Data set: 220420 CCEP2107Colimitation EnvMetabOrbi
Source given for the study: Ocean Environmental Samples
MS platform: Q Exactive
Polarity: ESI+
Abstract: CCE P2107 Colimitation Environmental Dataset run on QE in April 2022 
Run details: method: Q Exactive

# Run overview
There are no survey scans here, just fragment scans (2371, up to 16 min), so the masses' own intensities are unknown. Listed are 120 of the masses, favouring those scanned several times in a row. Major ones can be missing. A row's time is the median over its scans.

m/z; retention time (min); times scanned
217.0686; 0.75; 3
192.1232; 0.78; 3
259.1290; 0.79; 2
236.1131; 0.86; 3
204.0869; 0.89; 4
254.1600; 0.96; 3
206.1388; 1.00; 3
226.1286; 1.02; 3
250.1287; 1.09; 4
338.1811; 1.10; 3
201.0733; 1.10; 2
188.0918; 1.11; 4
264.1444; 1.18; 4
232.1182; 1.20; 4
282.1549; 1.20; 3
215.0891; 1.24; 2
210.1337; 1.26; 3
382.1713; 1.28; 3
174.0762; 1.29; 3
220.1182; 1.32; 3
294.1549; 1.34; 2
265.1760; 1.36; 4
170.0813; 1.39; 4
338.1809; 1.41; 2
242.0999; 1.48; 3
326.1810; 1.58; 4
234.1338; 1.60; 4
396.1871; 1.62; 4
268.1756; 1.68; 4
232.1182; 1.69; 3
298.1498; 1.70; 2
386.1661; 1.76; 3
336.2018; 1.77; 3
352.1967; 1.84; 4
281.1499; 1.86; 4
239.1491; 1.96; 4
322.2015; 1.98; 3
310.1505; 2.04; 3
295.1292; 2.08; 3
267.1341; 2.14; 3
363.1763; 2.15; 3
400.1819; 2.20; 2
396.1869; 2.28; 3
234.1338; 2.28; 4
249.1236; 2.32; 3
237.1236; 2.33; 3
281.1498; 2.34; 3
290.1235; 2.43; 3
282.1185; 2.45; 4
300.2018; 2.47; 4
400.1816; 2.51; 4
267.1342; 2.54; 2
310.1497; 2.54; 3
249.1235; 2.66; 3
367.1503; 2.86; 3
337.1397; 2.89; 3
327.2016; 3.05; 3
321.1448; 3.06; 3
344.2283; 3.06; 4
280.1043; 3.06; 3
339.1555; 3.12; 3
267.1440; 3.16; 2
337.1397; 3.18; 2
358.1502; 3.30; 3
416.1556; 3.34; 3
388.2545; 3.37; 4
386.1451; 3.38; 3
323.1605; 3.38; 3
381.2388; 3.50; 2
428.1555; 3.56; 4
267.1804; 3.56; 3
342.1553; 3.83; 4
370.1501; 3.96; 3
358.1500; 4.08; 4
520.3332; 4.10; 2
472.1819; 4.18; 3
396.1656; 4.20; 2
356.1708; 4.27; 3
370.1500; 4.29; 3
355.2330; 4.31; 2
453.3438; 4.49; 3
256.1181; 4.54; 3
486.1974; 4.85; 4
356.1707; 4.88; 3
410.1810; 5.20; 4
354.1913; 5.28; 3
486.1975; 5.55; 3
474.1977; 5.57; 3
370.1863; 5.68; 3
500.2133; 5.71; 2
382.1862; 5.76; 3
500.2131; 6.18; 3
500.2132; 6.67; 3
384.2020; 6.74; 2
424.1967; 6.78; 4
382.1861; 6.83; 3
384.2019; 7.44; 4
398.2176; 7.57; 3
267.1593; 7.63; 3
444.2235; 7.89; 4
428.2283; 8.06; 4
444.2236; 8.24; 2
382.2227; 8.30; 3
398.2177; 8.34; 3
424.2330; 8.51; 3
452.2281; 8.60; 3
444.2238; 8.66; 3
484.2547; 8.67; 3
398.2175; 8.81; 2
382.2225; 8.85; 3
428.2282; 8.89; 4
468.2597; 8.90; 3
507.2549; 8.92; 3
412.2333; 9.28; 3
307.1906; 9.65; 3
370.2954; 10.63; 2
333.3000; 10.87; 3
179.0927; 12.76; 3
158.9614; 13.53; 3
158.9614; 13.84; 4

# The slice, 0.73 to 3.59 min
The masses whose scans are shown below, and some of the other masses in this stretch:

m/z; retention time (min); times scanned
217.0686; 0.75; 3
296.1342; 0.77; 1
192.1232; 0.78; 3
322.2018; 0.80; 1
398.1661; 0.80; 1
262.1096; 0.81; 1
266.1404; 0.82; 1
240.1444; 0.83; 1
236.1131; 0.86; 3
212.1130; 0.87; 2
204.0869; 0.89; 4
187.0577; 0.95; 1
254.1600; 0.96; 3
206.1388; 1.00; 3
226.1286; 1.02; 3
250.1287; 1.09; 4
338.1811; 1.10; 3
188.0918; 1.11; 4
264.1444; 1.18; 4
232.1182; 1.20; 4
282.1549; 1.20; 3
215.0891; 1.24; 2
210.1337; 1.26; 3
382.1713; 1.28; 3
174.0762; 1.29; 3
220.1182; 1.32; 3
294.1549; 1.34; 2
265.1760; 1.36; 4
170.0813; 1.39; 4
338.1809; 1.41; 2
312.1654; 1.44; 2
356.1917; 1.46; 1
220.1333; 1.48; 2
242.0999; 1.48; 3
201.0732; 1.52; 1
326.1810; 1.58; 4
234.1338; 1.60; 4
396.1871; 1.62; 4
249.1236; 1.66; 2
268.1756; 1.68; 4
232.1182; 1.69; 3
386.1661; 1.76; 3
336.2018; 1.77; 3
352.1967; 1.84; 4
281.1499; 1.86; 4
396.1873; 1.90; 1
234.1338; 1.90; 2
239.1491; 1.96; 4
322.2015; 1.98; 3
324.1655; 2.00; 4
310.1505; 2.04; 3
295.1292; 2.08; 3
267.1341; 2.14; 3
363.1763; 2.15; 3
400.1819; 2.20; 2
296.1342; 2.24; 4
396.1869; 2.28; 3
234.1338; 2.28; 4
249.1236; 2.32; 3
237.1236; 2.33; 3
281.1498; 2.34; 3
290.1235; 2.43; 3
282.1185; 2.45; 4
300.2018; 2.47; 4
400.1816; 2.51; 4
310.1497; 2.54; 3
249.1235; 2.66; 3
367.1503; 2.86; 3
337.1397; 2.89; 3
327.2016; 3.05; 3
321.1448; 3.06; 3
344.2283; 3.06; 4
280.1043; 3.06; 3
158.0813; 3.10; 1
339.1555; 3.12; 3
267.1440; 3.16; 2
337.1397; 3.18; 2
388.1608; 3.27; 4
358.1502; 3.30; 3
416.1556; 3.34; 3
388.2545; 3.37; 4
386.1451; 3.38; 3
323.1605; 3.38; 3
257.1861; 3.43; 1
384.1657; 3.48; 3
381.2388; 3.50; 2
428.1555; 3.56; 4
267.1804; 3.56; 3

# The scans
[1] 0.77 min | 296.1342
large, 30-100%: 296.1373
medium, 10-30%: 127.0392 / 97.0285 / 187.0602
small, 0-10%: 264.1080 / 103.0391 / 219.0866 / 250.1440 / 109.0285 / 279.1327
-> Neutral losses: CH4O to 264.1080. Low-mass fragments fit 103.0391 C4H7O3+.

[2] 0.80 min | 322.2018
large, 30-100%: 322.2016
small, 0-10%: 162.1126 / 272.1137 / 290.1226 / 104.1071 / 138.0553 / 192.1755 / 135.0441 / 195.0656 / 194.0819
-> C18H28NO4+; most likely C18H27NO4 as [M+H]+. No structure assigned. A better scan would help confirm this.
Assigned peaks:
- 322.2016: precursor
- 195.0656: C10H11O4+
- 194.0819: C10H12NO3+
- 192.1755: C13H22N+
- 162.1126: C7H16NO3+
- 138.0553: C7H8NO2+
- 135.0441: C8H7O2+
- 104.1071: C5H14NO+

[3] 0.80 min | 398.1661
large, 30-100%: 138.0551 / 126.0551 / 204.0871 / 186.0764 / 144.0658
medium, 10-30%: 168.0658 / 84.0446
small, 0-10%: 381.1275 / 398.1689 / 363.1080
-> Tentatively COC1C(O)C(CO)OC(OC2C(O)C(CO)OC(O)C2NC(C)=O)C1O or a related isomer (C15H27NO11, [M+H]+). Likely class: Organooxygen compounds.
Assigned peaks:
- 398.1689: precursor
- 204.0871: C8H14NO5+
- 186.0764: C8H12NO4+
- 168.0658: C8H10NO3+
- 144.0658: C6H10NO3+
- 138.0551: C7H8NO2+
- 126.0551: C6H8NO2+
- 84.0446: C4H6NO+

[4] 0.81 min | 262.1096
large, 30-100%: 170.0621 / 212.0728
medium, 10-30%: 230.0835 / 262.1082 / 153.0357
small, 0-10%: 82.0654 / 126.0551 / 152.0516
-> Neutral losses: CH4O to 230.0835. Low-mass fragments fit 126.0551 C6H8NO2+, 82.0654 C5H8N+.

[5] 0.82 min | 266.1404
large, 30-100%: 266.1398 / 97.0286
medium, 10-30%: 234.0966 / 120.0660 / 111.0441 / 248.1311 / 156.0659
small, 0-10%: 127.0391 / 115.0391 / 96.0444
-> Low-mass fragments fit 156.0659 C7H10NO3+, 127.0391 C6H7O3+, 120.0660 C4H10NO3+, 115.0391 C5H7O3+, 111.0441 C6H7O2+, 97.0286 C5H5O2+, 96.0444 C5H6NO+.

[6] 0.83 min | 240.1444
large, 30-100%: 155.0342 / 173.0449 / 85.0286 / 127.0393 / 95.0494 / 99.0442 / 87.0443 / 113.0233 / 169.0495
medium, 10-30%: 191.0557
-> Tentative composition C9H22NO6+. This spectrum alone may not be enough to confirm it.
Assigned peaks:
- 127.0393: C6H7O3+
- 113.0233: C5H5O3+
- 99.0442: C5H7O2+
- 95.0494: C6H7O+
- 87.0443: C4H7O2+
- 85.0286: C4H5O2+

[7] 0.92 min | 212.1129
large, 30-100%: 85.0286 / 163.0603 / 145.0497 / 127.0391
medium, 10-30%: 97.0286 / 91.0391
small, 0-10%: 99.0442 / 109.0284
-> Tentatively Methyl beta-galactoside, COC1OC(CO)C(O)C(O)C1O or a related isomer (C7H14O6, [M+NH4]+).
Assigned peaks:
- 163.0603: C6H11O5+
- 145.0497: C6H9O4+
- 127.0391: C6H7O3+
- 109.0284: C6H5O2+
- 99.0442: C5H7O2+
- 97.0286: C5H5O2+
- 91.0391: C3H7O3+
- 85.0286: C4H5O2+

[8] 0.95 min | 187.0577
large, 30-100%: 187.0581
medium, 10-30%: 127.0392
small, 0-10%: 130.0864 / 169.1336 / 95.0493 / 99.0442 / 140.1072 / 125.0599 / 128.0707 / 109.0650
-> C6H12NaO5+; most likely C6H12O5 as [M+Na]+. No structure assigned.

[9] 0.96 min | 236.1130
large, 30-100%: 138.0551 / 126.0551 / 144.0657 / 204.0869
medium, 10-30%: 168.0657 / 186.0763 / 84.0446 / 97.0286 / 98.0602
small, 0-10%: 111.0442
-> Likely Methyl 2-acetamido-2-deoxy-glucopyranoside, COC1OC(CO)C(O)C(O)C1NC(C)=O or a close isomer (C9H17NO6, [M+H]+). Likely class: Organooxygen compounds.
Assigned peaks:
- 204.0869: C8H14NO5+ loss of CH4O
- 186.0763: C8H12NO4+
- 168.0657: C8H10NO3+
- 144.0657: C6H10NO3+ loss of C3H8O3
- 138.0551: C7H8NO2+
- 126.0551: C6H8NO2+
- 111.0442: C6H7O2+
- 98.0602: C5H8NO+
- 97.0286: C5H5O2+
- 84.0446: C4H6NO+

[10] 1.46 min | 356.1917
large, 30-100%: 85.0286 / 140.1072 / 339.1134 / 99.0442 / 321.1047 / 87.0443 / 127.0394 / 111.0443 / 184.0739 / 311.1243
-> Low-mass fragments fit 140.1072 C8H14NO+, 127.0394 C6H7O3+, 111.0443 C6H7O2+, 99.0442 C5H7O2+, 87.0443 C4H7O2+, 85.0286 C4H5O2+.

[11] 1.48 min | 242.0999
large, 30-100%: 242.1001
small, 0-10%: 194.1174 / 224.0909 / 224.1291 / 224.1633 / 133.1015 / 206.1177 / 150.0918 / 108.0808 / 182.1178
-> Tentative composition C9H17NNaO5+. This ion alone may not settle the call.

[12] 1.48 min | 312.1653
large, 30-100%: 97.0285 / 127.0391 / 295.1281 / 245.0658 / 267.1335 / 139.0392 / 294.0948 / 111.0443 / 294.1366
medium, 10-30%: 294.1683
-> Tentative composition C12H26NO8+. This ion alone may not settle the call.
Assigned peaks:
- 139.0392: C7H7O3+
- 127.0391: C6H7O3+
- 111.0443: C6H7O2+
- 97.0285: C5H5O2+

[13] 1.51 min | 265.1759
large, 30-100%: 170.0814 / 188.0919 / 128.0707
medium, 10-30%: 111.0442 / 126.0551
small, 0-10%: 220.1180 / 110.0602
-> C11H25N2O5+; most likely C11H21NO5 as [M+NH4]+. No structure assigned.
Assigned peaks:
- 220.1180: C9H18NO5+ loss of C2H7N
- 188.0919: C8H14NO4+
- 170.0814: C8H12NO3+
- 128.0707: C6H10NO2+
- 126.0551: C6H8NO2+
- 111.0442: C6H7O2+
- 110.0602: C6H8NO+

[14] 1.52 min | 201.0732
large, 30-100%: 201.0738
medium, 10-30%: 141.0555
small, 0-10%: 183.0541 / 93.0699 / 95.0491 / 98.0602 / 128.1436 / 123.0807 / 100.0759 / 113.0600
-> Tentative composition C7H14NaO5+.

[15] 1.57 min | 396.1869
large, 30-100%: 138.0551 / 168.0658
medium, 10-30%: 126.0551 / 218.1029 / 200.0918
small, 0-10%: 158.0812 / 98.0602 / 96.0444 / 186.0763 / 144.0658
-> Tentatively COC1OC(C)C(OC2OC(CO)C(O)C(OC)C2NC(C)=O)C(O)C1O or a related isomer (C16H29NO10, [M+H]+). Likely class: Organooxygen compounds.
Assigned peaks:
- 218.1029: C9H16NO5+
- 200.0918: C9H14NO4+
- 186.0763: C8H12NO4+
- 168.0658: C8H10NO3+
- 158.0812: C7H12NO3+
- 144.0658: C6H10NO3+
- 138.0551: C7H8NO2+
- 126.0551: C6H8NO2+
- 98.0602: C5H8NO+
- 96.0444: C5H6NO+

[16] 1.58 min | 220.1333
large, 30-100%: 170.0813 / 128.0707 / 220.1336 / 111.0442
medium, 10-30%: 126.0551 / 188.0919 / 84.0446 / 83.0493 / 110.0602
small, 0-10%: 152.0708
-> C13H18NO2+; most likely C13H17NO2 as [M+H]+. No structure assigned.
Assigned peaks:
- 220.1336: precursor
- 152.0708: C8H10NO2+ loss of C5H8
- 128.0707: C6H10NO2+ loss of C7H8
- 126.0551: C6H8NO2+ loss of C7H10
- 111.0442: C6H7O2+
- 110.0602: C6H8NO+
- 84.0446: C4H6NO+
- 83.0493: C5H7O+

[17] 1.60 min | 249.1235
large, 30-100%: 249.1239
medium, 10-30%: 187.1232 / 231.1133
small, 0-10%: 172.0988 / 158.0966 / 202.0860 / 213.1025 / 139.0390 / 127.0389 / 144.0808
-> C13H17N2O3+; most likely C13H16N2O3 as [M+H]+. No structure assigned.
Assigned peaks:
- 249.1239: precursor
- 231.1133: C13H15N2O2+ loss of H2O
- 213.1025: C13H13N2O+ loss of 2 H2O
- 202.0860: C12H12NO2+ loss of CH5NO
- 187.1232: C12H15N2+ loss of CH2O3
- 172.0988: C11H12N2+•
- 158.0966: C11H12N+ loss of C2H5NO3
- 144.0808: C10H10N+
- 139.0390: C7H7O3+
- 127.0389: C6H7O3+

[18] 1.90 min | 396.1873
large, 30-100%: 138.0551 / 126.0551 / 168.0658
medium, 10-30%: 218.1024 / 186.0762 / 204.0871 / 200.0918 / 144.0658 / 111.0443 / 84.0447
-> Tentatively COC1OC(C)C(OC2OC(CO)C(O)C(OC)C2NC(C)=O)C(O)C1O or a related isomer (C16H29NO10, [M+H]+). Likely class: Organooxygen compounds.
Assigned peaks:
- 218.1024: C9H16NO5+
- 204.0871: C8H14NO5+
- 200.0918: C9H14NO4+
- 186.0762: C8H12NO4+
- 168.0658: C8H10NO3+
- 144.0658: C6H10NO3+
- 138.0551: C7H8NO2+
- 126.0551: C6H8NO2+
- 111.0443: C6H7O2+
- 84.0447: C4H6NO+

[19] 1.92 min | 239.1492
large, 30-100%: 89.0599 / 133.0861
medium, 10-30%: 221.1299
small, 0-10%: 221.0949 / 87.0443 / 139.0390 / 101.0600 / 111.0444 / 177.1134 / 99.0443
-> Formula candidates: C10H23O6+ 0.68. The first would be C10H22O6 as [M+H]+. Under C10H23O6+: assigned ions: 133.0861 C6H13O3+, 111.0444 C6H7O2+, 101.0600 C5H9O2+, 99.0443 C5H7O2+, 89.0599 C4H9O2+, 87.0443 C4H7O2+.

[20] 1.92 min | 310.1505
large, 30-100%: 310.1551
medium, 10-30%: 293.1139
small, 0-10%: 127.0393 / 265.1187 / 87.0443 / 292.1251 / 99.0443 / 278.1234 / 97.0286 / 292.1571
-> Neutral losses: CH4O to 278.1234. Low-mass fragments fit 99.0443 C5H7O2+, 97.0286 C5H5O2+, 87.0443 C4H7O2+.

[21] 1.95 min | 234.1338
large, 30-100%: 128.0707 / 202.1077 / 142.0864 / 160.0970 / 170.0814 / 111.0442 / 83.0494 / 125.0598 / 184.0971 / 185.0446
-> Tentatively N-(4-hydroxy-2,5-dimethoxy-6-methyloxan-3-yl)acetamide, COC1OC(C)C(OC)C(O)C1NC(C)=O or a related isomer (C10H19NO5, [M+H]+). Likely class: Organooxygen compounds.
Assigned peaks:
- 202.1077: C9H16NO4+ loss of CH4O
- 184.0971: C9H14NO3+
- 170.0814: C8H12NO3+
- 160.0970: C7H14NO3+ loss of C3H6O2
- 142.0864: C7H12NO2+ loss of C3H8O3
- 128.0707: C6H10NO2+
- 125.0598: C7H9O2+
- 111.0442: C6H7O2+
- 83.0494: C5H7O+

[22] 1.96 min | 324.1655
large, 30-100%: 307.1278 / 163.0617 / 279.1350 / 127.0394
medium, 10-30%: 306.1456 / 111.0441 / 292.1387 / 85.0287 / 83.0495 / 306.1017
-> Tentative composition C13H26NO8+. This ion alone may not settle the call.

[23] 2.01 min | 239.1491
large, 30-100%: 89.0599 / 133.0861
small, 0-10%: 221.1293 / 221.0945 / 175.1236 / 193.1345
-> [M+H]+ of C10H22O6, probably pentaethylene glycol, OCCOCCOCCOCCOCCO. Likely class: Organooxygen compounds. A better scan would help confirm this.
Ranked candidates for C10H22O6 [M+H]+:
- pentaethylene glycol, OCCOCCOCCOCCOCCO: 0.73
- something else: 0.27
Assigned peaks:
- 133.0861: C6H13O3+ (piece *CCOCCOCCO)
- 89.0599: C4H9O2+ (piece *CCOCCO)

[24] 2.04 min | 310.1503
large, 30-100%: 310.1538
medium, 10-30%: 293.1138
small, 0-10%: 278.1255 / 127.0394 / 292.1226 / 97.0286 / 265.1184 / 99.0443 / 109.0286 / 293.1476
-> Low-mass fragments fit 109.0286 C6H5O2+, 99.0443 C5H7O2+, 97.0286 C5H5O2+.

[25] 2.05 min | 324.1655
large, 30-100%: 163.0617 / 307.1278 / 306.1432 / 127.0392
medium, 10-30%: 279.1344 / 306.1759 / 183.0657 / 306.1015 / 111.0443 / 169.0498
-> Tentative composition C13H26NO8+. This ion alone may not settle the call.

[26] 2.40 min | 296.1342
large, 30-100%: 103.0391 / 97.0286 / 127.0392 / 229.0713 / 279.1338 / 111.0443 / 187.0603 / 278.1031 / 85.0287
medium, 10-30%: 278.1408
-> C11H22NO8+; most likely C11H18O8 as [M+NH4]+. No structure assigned.
Assigned peaks:
- 229.0713: C10H13O6+
- 187.0603: C8H11O5+
- 127.0392: C6H7O3+
- 111.0443: C6H7O2+
- 103.0391: C4H7O3+
- 97.0286: C5H5O2+
- 85.0287: C4H5O2+

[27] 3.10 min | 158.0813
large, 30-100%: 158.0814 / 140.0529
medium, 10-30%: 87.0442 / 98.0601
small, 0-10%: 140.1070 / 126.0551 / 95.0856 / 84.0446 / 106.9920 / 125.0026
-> The ion is C7H12NO3+.
Assigned peaks:
- 158.0814: precursor
- 126.0551: C6H8NO2+ loss of CH4O
- 98.0601: C5H8NO+ loss of C2H4O2
- 87.0442: C4H7O2+ loss of C3H5NO
- 84.0446: C4H6NO+ loss of C3H6O2

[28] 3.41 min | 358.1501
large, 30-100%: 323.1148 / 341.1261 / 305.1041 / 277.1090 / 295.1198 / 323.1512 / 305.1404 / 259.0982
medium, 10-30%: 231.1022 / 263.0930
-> The ion is C16H24NO8+. A better scan would help confirm this.

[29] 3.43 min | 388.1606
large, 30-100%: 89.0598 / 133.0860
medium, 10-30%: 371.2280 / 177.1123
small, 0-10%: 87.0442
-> C17H26NO9+; most likely C17H22O9 as [M+NH4]+. No structure assigned.
Assigned peaks:
- 177.1123: C8H17O4+
- 133.0860: C6H13O3+
- 89.0598: C4H9O2+
- 87.0442: C4H7O2+

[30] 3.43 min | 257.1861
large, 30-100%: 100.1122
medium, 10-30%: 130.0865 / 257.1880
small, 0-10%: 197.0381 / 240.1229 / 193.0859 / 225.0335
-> C13H25N2O3+; most likely C13H24N2O3 as [M+H]+. No structure assigned. Likely class: Carboxylic acids and derivatives.
Ranked candidates for C13H24N2O3 [M+H]+:
- CCC(C)C(NC)C(=O)N1CCCC1C(=O)OC (in silico): 0.12
- something else: 0.88
Assigned peaks:
- 257.1880: precursor
- 130.0865: C6H12NO2+
- 100.1122: C6H14N+

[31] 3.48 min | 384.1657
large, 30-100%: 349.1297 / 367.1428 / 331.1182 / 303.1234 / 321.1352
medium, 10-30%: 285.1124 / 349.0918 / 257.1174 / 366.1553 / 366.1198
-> The ion is C18H26NO8+.
Assigned peaks:
- 366.1553: C18H24NO7+ loss of H2O
- 331.1182: C18H19O6+ loss of 2 H2O + NH3
- 303.1234: C17H19O5+
- 285.1124: C17H17O4+
- 257.1174: C16H17O3+

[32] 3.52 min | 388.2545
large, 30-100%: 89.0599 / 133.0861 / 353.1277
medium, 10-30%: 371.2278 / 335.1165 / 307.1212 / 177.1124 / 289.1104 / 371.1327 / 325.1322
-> Tentatively Octaethylene glycol, OCCOCCOCCOCCOCCOCCOCCOCCO (C16H34O9, [M+NH4]+). Likely class: Organooxygen compounds.
Ranked candidates for C16H34O9 [M+NH4]+:
- Octaethylene glycol, OCCOCCOCCOCCOCCOCCOCCOCCO: 0.60
- something else: 0.40
Assigned peaks:
- 371.2278: C16H35O9+ loss of NH3
- 177.1124: C8H17O4+
- 133.0861: C6H13O3+
- 89.0599: C4H9O2+

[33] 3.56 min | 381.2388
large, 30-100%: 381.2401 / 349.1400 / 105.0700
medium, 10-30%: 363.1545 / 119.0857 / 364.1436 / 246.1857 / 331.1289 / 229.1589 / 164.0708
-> Low-mass fragments fit 119.0857 C9H11+, 105.0700 C8H9+.

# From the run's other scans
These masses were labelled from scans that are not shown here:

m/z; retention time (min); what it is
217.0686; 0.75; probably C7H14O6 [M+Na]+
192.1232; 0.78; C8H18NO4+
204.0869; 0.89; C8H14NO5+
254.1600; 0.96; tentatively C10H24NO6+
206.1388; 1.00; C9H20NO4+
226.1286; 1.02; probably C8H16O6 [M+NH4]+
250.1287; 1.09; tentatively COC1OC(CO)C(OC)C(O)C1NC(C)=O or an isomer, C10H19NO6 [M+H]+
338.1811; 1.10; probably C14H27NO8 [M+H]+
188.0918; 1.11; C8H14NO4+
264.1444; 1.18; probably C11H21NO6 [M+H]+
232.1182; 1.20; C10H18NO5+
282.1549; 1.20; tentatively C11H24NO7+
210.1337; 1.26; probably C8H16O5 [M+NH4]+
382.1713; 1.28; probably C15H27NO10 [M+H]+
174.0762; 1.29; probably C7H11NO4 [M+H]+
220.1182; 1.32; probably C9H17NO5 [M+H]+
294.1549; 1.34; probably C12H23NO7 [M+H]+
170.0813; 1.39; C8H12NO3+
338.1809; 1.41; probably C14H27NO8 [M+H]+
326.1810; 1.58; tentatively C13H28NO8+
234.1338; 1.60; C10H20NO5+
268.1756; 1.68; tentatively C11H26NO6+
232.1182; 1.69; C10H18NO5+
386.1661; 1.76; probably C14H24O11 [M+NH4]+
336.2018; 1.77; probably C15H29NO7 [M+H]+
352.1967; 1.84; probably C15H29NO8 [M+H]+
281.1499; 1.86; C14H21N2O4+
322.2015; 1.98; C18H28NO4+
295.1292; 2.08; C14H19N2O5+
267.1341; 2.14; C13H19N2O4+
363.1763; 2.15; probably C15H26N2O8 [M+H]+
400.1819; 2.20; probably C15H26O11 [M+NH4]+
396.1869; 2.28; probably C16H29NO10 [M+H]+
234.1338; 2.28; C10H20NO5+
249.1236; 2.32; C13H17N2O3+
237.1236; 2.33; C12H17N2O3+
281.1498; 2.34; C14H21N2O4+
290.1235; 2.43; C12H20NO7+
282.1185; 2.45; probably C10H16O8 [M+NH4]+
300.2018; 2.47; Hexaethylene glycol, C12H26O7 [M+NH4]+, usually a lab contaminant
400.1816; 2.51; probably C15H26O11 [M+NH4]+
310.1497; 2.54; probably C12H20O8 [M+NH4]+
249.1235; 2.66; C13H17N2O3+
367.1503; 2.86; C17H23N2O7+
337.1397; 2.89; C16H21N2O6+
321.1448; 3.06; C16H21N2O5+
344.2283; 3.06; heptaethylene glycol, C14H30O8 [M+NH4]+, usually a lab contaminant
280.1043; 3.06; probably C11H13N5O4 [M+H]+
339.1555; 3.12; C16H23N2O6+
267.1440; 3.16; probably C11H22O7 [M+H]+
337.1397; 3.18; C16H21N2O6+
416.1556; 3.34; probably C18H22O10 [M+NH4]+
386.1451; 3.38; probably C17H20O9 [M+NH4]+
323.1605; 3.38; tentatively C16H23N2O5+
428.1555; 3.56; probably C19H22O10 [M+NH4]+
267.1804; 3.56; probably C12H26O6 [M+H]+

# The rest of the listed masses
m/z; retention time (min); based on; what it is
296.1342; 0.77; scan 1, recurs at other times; unknown (perhaps background, or a peak's tail)
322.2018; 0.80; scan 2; probably C18H27NO4 [M+H]+
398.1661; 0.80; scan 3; tentatively COC1C(O)C(CO)OC(OC2C(O)C(CO)OC(O)C2NC(C)=O)C1O or an isomer, C15H27NO11 [M+H]+
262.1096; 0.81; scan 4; unknown
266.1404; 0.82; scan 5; unknown
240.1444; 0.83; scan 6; tentatively C9H22NO6+
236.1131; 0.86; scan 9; likely Methyl 2-acetamido-2-deoxy-glucopyranoside or an isomer, C9H17NO6 [M+H]+
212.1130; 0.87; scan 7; tentatively Methyl beta-galactoside or an isomer, C7H14O6 [M+NH4]+
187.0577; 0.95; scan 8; probably C6H12O5 [M+Na]+
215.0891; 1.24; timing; probably [M+Na]+ of the molecule that gives 210.1337 (C8H16O5)
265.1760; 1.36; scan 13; probably C11H21NO5 [M+NH4]+
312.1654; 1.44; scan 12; tentatively C12H26NO8+
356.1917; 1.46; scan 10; unknown
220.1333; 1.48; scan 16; probably C13H17NO2 [M+H]+
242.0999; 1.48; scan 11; tentatively C9H17NNaO5+
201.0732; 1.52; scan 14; tentatively C7H14NaO5+
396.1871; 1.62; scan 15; tentatively COC1OC(C)C(OC2OC(CO)C(O)C(OC)C2NC(C)=O)C(O)C1O or an isomer, C16H29NO10 [M+H]+
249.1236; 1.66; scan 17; probably C13H16N2O3 [M+H]+
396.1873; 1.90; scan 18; tentatively COC1OC(C)C(OC2OC(CO)C(O)C(OC)C2NC(C)=O)C(O)C1O or an isomer, C16H29NO10 [M+H]+
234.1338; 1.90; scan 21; tentatively N-(4-hydroxy-2,5-dimethoxy-6-methyloxan-3-yl)acetamide or an isomer, C10H19NO5 [M+H]+
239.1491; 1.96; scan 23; likely pentaethylene glycol, C10H22O6 [M+H]+, usually a lab contaminant
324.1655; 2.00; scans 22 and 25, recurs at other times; tentatively C13H26NO8+ (perhaps background, or a peak's tail)
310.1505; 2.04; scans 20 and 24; unknown
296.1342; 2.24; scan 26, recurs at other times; probably C11H18O8 [M+NH4]+ (perhaps background, or a peak's tail)
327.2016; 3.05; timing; probably [M+H]+ of the molecule that gives 344.2283 (heptaethylene glycol), usually a lab contaminant
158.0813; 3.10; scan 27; C7H12NO3+
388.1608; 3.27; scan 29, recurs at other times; probably C17H22O9 [M+NH4]+ (perhaps background, or a peak's tail)
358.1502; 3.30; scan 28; probably C16H24NO8+
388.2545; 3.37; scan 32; tentatively Octaethylene glycol, C16H34O9 [M+NH4]+, usually a lab contaminant
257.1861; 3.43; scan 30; probably C13H24N2O3 [M+H]+
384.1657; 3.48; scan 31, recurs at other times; C18H26NO8+ (perhaps background, or a peak's tail)
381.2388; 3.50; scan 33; unknown

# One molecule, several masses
- At 1.26 min, 2 masses probably come from one molecule, C8H16O5: 210.1337 [M+NH4]+ and 215.0891 [M+Na]+.
- At 3.06 min, 2 masses probably come from one molecule, heptaethylene glycol (C14H30O8), usually a lab contaminant: 344.2283 [M+NH4]+ and 327.2016 [M+H]+.